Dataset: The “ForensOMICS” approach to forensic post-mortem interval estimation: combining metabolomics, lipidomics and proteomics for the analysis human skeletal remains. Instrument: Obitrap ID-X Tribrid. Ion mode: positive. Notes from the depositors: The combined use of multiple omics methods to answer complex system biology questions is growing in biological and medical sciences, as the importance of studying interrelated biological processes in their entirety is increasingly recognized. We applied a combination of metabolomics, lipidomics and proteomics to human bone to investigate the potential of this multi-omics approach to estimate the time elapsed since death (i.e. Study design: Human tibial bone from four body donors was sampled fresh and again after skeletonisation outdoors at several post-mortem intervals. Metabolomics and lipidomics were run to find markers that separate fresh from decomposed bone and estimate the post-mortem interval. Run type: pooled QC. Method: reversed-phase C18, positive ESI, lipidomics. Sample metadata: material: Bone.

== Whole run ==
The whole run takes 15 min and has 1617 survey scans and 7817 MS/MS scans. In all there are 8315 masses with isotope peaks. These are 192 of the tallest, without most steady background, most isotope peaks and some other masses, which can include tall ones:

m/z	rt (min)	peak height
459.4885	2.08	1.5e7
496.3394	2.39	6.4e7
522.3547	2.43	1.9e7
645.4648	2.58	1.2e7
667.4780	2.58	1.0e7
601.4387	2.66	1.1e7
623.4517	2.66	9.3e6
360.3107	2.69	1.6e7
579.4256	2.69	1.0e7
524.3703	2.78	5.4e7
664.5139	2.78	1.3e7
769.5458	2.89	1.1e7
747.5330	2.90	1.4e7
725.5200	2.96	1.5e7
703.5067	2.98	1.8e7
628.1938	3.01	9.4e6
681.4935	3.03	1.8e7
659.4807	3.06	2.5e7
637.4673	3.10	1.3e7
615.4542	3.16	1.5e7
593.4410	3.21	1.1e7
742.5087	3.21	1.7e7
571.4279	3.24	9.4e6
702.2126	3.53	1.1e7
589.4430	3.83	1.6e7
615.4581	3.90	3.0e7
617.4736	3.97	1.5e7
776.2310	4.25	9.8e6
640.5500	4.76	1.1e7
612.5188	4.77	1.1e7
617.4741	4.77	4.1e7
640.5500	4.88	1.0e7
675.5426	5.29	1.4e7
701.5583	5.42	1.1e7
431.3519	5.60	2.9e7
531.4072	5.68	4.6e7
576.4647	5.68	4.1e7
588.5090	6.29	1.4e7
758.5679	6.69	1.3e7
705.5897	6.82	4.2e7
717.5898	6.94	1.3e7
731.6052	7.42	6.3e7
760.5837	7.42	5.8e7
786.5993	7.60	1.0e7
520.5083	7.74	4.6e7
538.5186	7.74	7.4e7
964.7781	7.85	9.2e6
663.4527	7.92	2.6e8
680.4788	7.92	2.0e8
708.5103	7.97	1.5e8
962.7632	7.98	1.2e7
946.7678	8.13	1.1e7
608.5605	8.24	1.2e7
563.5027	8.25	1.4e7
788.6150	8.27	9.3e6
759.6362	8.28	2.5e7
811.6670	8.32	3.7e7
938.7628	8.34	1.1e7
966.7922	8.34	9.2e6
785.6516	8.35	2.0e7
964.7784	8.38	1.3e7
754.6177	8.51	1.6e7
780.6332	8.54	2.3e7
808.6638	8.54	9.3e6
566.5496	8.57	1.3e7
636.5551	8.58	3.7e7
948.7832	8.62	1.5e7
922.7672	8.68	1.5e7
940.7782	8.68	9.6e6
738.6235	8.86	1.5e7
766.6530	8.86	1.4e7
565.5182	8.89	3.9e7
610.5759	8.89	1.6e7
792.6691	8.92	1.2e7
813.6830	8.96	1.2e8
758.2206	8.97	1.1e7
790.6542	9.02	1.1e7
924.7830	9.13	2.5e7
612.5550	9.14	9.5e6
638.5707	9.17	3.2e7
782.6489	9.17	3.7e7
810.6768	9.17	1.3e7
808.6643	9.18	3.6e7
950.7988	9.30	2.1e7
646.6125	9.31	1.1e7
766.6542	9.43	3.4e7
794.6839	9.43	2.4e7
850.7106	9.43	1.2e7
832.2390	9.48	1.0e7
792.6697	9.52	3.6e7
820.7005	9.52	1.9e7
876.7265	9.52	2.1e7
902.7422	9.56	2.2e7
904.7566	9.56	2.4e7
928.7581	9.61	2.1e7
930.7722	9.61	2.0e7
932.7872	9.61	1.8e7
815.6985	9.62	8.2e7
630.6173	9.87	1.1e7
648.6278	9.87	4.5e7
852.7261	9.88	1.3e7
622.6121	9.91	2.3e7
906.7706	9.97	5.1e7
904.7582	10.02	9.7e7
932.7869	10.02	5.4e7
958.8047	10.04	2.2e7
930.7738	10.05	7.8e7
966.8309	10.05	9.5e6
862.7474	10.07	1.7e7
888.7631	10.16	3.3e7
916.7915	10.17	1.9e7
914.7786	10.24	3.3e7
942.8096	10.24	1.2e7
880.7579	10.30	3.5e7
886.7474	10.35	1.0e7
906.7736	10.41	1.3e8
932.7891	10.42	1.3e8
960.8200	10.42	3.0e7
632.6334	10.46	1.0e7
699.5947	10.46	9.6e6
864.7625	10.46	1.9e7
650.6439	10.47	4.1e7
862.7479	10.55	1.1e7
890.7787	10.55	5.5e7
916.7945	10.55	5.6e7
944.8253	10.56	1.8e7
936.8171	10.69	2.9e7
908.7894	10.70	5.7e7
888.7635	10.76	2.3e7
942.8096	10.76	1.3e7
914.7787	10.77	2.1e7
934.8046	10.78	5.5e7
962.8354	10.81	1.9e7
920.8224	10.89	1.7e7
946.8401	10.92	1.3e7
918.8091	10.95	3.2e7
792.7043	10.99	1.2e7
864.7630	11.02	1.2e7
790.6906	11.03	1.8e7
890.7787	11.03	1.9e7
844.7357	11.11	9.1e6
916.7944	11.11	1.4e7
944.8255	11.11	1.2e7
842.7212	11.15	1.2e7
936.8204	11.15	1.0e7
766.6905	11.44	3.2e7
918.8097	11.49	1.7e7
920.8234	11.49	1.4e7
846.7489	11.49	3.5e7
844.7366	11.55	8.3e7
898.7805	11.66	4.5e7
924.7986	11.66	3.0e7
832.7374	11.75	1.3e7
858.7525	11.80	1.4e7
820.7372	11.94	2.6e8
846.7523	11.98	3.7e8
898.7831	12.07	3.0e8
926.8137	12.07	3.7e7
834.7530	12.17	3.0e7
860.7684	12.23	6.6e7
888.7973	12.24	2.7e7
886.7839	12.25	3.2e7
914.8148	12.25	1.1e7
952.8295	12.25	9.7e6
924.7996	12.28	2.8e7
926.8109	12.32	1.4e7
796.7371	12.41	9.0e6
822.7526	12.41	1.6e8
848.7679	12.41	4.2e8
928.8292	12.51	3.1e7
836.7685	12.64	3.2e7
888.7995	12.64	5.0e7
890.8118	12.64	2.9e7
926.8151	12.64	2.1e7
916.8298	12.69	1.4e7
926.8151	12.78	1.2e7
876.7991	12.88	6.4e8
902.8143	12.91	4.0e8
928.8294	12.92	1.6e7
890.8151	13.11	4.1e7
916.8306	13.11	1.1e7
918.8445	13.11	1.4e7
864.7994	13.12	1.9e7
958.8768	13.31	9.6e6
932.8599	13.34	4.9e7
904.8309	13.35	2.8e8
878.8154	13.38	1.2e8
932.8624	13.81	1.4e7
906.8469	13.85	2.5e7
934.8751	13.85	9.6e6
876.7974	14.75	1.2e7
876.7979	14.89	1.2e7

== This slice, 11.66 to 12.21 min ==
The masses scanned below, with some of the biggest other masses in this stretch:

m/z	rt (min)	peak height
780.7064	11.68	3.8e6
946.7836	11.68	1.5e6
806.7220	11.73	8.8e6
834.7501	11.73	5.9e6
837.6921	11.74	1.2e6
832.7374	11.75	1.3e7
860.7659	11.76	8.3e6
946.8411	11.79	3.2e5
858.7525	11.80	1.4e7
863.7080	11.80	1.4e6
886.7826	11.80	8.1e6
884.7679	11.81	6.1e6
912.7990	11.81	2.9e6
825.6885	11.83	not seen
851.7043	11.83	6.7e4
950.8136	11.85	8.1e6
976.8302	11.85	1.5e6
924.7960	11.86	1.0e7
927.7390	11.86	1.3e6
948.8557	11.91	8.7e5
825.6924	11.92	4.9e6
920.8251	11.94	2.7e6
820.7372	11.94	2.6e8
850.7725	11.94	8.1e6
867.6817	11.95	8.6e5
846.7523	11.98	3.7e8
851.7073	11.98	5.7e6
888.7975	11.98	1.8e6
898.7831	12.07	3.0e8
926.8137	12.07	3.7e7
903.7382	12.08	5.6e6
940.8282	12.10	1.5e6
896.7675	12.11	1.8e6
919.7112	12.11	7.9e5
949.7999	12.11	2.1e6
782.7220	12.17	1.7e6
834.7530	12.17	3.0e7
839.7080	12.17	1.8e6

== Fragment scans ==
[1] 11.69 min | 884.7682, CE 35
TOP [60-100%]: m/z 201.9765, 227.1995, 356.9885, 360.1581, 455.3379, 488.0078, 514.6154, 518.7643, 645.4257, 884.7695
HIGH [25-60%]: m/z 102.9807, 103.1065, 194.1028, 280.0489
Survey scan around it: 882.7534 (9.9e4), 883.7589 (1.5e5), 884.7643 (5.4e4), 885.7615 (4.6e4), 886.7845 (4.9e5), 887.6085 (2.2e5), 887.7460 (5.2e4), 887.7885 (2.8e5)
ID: Best ion formula, uncertain: C56H102NO6+.

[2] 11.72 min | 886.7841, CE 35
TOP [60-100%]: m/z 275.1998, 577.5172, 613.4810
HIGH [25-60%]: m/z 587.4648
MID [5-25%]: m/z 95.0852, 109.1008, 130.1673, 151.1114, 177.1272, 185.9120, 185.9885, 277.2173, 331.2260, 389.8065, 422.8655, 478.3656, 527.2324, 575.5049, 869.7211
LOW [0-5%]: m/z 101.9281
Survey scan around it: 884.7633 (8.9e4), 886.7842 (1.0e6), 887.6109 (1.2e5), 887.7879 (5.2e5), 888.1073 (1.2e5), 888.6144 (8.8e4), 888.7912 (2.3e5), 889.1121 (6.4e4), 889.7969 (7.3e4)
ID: Best ion formula, uncertain: C56H104NO6+.

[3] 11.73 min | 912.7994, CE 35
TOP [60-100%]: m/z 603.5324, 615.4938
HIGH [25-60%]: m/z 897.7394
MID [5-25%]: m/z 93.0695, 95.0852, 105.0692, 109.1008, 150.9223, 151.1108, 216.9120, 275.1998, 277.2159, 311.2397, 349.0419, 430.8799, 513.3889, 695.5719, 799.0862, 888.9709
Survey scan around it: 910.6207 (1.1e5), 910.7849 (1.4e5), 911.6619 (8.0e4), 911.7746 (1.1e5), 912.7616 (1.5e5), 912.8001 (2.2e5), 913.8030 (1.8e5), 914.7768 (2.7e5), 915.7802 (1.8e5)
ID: Best ion formula, uncertain: C58H106NO6+.

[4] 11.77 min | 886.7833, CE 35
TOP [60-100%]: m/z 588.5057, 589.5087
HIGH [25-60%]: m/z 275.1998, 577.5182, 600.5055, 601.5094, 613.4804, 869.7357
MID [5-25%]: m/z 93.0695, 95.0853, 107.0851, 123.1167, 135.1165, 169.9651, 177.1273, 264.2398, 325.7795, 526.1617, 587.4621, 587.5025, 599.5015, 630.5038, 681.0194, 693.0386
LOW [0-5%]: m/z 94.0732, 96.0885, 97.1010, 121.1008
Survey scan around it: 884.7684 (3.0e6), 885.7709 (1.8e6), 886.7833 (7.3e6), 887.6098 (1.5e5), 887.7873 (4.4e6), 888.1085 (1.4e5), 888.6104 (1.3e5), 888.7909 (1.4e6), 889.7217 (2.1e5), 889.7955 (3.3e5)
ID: Ion formula C56H104NO6+; adduct and structure open.

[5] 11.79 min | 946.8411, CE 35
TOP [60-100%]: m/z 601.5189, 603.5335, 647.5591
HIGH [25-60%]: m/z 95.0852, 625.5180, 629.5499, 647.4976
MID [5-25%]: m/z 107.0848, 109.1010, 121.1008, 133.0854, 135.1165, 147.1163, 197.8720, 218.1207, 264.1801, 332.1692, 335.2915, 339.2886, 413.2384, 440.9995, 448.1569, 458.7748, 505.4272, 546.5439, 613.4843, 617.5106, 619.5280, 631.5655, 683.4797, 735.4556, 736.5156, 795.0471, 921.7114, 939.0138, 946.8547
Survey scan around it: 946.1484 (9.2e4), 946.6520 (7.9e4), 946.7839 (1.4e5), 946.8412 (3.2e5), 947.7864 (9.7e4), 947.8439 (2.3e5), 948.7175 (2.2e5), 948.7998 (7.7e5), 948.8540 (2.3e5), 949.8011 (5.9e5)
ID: [M+NH4]+ of C59H108O7; a weak lead is CCCCCCCCC=CCCCCCCCC(=O)OCC(CO)(COC(=O)CCCCCCCC=CCCCCCCCC)COC(=O)CCCCCCCC=CCCCCCCCC or something close to it.

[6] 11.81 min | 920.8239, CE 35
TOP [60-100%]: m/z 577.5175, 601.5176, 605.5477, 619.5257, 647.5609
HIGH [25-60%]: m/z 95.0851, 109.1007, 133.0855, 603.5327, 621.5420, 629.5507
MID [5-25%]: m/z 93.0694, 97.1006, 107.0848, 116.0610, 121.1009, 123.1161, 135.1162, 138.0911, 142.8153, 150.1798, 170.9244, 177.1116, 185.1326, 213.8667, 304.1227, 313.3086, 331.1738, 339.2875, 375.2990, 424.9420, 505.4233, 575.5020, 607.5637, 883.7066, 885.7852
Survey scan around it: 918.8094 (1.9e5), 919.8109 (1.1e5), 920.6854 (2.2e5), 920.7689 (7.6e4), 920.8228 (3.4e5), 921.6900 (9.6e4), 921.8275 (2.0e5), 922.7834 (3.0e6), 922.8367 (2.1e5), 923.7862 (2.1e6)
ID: Best ion formula, uncertain: C57H110NO7+.

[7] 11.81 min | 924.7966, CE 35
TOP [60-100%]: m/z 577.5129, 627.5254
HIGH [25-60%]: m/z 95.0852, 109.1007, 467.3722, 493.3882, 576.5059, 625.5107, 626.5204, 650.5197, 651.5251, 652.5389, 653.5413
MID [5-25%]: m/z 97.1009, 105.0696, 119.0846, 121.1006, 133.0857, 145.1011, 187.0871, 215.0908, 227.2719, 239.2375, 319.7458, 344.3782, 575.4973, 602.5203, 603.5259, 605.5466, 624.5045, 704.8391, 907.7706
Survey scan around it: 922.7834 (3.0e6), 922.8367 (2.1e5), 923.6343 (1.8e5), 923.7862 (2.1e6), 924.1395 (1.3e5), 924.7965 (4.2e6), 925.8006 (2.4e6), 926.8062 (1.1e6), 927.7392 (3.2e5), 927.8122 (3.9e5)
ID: Best ion formula, uncertain: C59H106NO6+.

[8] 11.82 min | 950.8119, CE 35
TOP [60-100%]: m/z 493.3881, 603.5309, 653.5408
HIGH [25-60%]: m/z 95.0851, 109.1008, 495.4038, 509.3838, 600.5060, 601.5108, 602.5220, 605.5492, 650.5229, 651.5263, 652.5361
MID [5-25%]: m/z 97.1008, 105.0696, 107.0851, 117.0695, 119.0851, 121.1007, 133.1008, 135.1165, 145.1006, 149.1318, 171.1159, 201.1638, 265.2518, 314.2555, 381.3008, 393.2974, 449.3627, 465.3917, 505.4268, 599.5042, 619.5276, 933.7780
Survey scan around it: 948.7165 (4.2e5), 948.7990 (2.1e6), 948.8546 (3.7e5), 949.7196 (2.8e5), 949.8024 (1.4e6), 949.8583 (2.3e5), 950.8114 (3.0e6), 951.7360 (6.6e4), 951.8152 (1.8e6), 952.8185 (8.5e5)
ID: C61H108NO6+; most likely C61H104O6 as [M+NH4]+. No structure assigned. A better scan would help confirm this.

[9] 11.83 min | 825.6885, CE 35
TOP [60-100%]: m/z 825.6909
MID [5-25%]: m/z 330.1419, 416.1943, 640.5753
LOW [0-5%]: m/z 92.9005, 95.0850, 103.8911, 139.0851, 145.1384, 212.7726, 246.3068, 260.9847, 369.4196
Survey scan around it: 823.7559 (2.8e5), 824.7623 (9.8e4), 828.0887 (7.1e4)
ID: Ion formula C51H94NaO6+; adduct and structure open. Another ion of the same compound would help confirm this.

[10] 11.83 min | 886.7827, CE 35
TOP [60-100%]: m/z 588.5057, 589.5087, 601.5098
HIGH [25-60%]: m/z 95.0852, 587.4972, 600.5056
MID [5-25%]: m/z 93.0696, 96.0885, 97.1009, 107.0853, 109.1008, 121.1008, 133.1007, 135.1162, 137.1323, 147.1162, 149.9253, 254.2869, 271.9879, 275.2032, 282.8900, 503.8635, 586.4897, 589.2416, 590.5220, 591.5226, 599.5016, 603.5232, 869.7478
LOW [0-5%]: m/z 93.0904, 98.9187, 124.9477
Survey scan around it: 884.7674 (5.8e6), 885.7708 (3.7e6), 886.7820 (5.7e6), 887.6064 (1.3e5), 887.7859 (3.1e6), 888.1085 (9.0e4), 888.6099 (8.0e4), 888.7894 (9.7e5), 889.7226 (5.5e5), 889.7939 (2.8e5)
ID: Ion formula C56H104NO6+; adduct and structure open.

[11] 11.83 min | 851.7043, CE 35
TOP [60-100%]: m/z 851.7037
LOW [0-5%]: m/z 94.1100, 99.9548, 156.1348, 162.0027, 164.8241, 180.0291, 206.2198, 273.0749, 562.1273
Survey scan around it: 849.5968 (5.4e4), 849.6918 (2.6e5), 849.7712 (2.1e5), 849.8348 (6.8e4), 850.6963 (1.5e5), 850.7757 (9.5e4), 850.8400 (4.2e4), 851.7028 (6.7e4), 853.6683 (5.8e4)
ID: Ion formula C53H96NaO6+; adduct and structure open. A better scan would help confirm this.

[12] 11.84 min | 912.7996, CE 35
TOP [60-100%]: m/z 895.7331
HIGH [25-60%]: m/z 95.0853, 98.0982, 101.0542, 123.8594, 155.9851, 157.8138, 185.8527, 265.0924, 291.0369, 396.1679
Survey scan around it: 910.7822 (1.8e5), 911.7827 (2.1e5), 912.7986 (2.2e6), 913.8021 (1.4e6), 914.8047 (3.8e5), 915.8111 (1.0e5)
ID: Best ion formula, uncertain: C58H106NO6+. Some main peaks are unassigned, so the spectrum may be mixed.

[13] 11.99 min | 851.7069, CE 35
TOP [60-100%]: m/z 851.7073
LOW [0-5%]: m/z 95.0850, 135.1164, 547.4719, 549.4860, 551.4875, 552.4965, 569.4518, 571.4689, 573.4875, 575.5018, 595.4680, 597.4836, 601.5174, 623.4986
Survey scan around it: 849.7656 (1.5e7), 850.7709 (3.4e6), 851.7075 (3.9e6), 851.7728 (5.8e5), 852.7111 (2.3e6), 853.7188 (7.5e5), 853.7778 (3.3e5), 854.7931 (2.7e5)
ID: C53H96NaO6+; most likely C53H96O6 as [M+Na]+. No structure assigned.

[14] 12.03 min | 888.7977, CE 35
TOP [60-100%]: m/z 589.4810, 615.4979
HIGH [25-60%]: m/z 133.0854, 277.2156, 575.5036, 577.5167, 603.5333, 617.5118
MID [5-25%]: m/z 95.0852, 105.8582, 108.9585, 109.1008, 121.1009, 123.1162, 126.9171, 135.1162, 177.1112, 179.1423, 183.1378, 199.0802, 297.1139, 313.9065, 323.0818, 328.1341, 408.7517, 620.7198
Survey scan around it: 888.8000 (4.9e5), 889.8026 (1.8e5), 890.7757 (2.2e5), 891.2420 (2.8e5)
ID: Level 3: TG 53:3 | C56H102O6 | [M+NH4]+.

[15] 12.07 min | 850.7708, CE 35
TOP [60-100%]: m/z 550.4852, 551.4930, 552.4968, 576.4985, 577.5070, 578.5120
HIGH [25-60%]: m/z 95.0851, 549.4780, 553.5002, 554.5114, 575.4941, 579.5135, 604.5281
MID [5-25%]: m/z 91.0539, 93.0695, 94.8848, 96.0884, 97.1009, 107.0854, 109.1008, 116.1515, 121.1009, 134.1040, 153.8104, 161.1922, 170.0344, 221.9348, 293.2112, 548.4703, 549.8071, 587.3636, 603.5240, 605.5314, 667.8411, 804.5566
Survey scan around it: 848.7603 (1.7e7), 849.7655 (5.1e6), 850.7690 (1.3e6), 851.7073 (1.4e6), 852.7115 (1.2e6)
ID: By mass alone: 121.1009 C9H13+, 109.1008 C8H13+, 107.0854 C8H11+, 97.1009 C7H13+, 95.0851 C7H11+.

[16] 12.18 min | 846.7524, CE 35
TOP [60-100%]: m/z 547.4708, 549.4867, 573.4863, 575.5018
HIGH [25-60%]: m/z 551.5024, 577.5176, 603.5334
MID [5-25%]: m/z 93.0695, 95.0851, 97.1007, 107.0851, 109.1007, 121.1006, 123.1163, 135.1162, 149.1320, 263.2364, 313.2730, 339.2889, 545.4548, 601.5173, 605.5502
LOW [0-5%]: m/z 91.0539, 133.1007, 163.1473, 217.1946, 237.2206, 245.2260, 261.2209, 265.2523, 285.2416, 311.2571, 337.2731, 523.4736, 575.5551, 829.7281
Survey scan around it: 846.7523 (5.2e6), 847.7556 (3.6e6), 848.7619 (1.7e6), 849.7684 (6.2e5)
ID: Appears at about the same time as scan 13, and together they fit one molecule, C53H96O6, as [M+Na]+ there and [M+NH4]+ here. triacylglycerol; TG 50:3; C53H96O6; [M+NH4]+. Only the total of carbons and double bonds is known.

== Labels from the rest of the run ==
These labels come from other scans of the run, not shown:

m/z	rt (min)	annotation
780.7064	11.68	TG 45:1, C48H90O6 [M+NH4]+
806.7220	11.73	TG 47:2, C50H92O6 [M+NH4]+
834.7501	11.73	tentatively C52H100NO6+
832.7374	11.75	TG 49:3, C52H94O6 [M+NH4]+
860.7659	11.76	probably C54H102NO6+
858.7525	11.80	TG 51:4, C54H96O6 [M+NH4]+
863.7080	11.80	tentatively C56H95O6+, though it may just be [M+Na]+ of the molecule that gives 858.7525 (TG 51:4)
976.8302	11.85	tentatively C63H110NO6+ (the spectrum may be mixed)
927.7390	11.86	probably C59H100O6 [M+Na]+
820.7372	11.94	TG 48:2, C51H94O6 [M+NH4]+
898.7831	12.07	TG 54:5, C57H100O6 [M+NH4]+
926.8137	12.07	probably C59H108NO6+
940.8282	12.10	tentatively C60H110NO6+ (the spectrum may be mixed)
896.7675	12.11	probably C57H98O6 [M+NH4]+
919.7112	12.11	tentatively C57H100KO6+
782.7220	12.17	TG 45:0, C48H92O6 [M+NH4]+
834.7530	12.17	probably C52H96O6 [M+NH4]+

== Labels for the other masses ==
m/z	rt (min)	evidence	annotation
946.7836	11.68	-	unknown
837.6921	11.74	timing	probably [M+Na]+ of the molecule that gives 832.7374 (TG 49:3)
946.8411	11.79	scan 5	tentatively CCCCCCCCC=CCCCCCCCC(=O)OCC(CO)(COC(=O)CCCCCCCC=CCCCCCCCC)COC(=O)CCCCCCCC=CCCCCCCCC or an isomer, C59H108O7 [M+NH4]+
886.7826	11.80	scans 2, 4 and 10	tentatively C56H104NO6+
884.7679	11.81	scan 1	tentatively C56H102NO6+
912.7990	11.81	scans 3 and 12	tentatively C58H106NO6+
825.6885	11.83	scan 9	probably C51H94NaO6+ (not in the survey scan, so doubtful)
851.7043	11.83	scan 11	probably C53H96NaO6+
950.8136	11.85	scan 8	probably C61H104O6 [M+NH4]+
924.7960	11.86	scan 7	tentatively C59H106NO6+
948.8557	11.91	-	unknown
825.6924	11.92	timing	probably [M+Na]+ of the molecule that gives 820.7372 (TG 48:2)
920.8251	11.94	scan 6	tentatively C57H110NO7+
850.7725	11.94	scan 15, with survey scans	probably an isotope peak of 846.7523
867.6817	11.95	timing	probably [M+K]+ of the molecule that gives 846.7523 (TG 50:3)
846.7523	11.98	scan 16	TG 50:3, C53H96O6 [M+NH4]+
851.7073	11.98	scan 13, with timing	probably [M+Na]+ of the molecule that gives 846.7523 (TG 50:3)
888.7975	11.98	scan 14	TG 53:3, C56H102O6 [M+NH4]+
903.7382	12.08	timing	probably [M+Na]+ of the molecule that gives 898.7831 (TG 54:5)
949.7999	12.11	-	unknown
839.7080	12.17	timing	probably [M+Na]+ of the molecule that gives 834.7530 (C52H96O6)

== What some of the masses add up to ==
- At 11.75 min, 2 masses probably come from one molecule, TG 49:3 (C52H94O6): 832.7374 [M+NH4]+ and 837.6921 [M+Na]+.
- At 11.94 min, 2 masses probably come from one molecule, TG 48:2 (C51H94O6): 820.7372 [M+NH4]+ and 825.6924 [M+Na]+.
- At 11.98 min, 3 masses probably come from one molecule, TG 50:3 (C53H96O6): 846.7523 [M+NH4]+, 851.7073 [M+Na]+ and 867.6817 [M+K]+.
- At 12.07 min, 2 masses probably come from one molecule, TG 54:5 (C57H100O6): 898.7831 [M+NH4]+ and 903.7382 [M+Na]+.
- At 12.17 min, 2 masses probably come from one molecule, C52H96O6: 834.7530 [M+NH4]+ and 839.7080 [M+Na]+.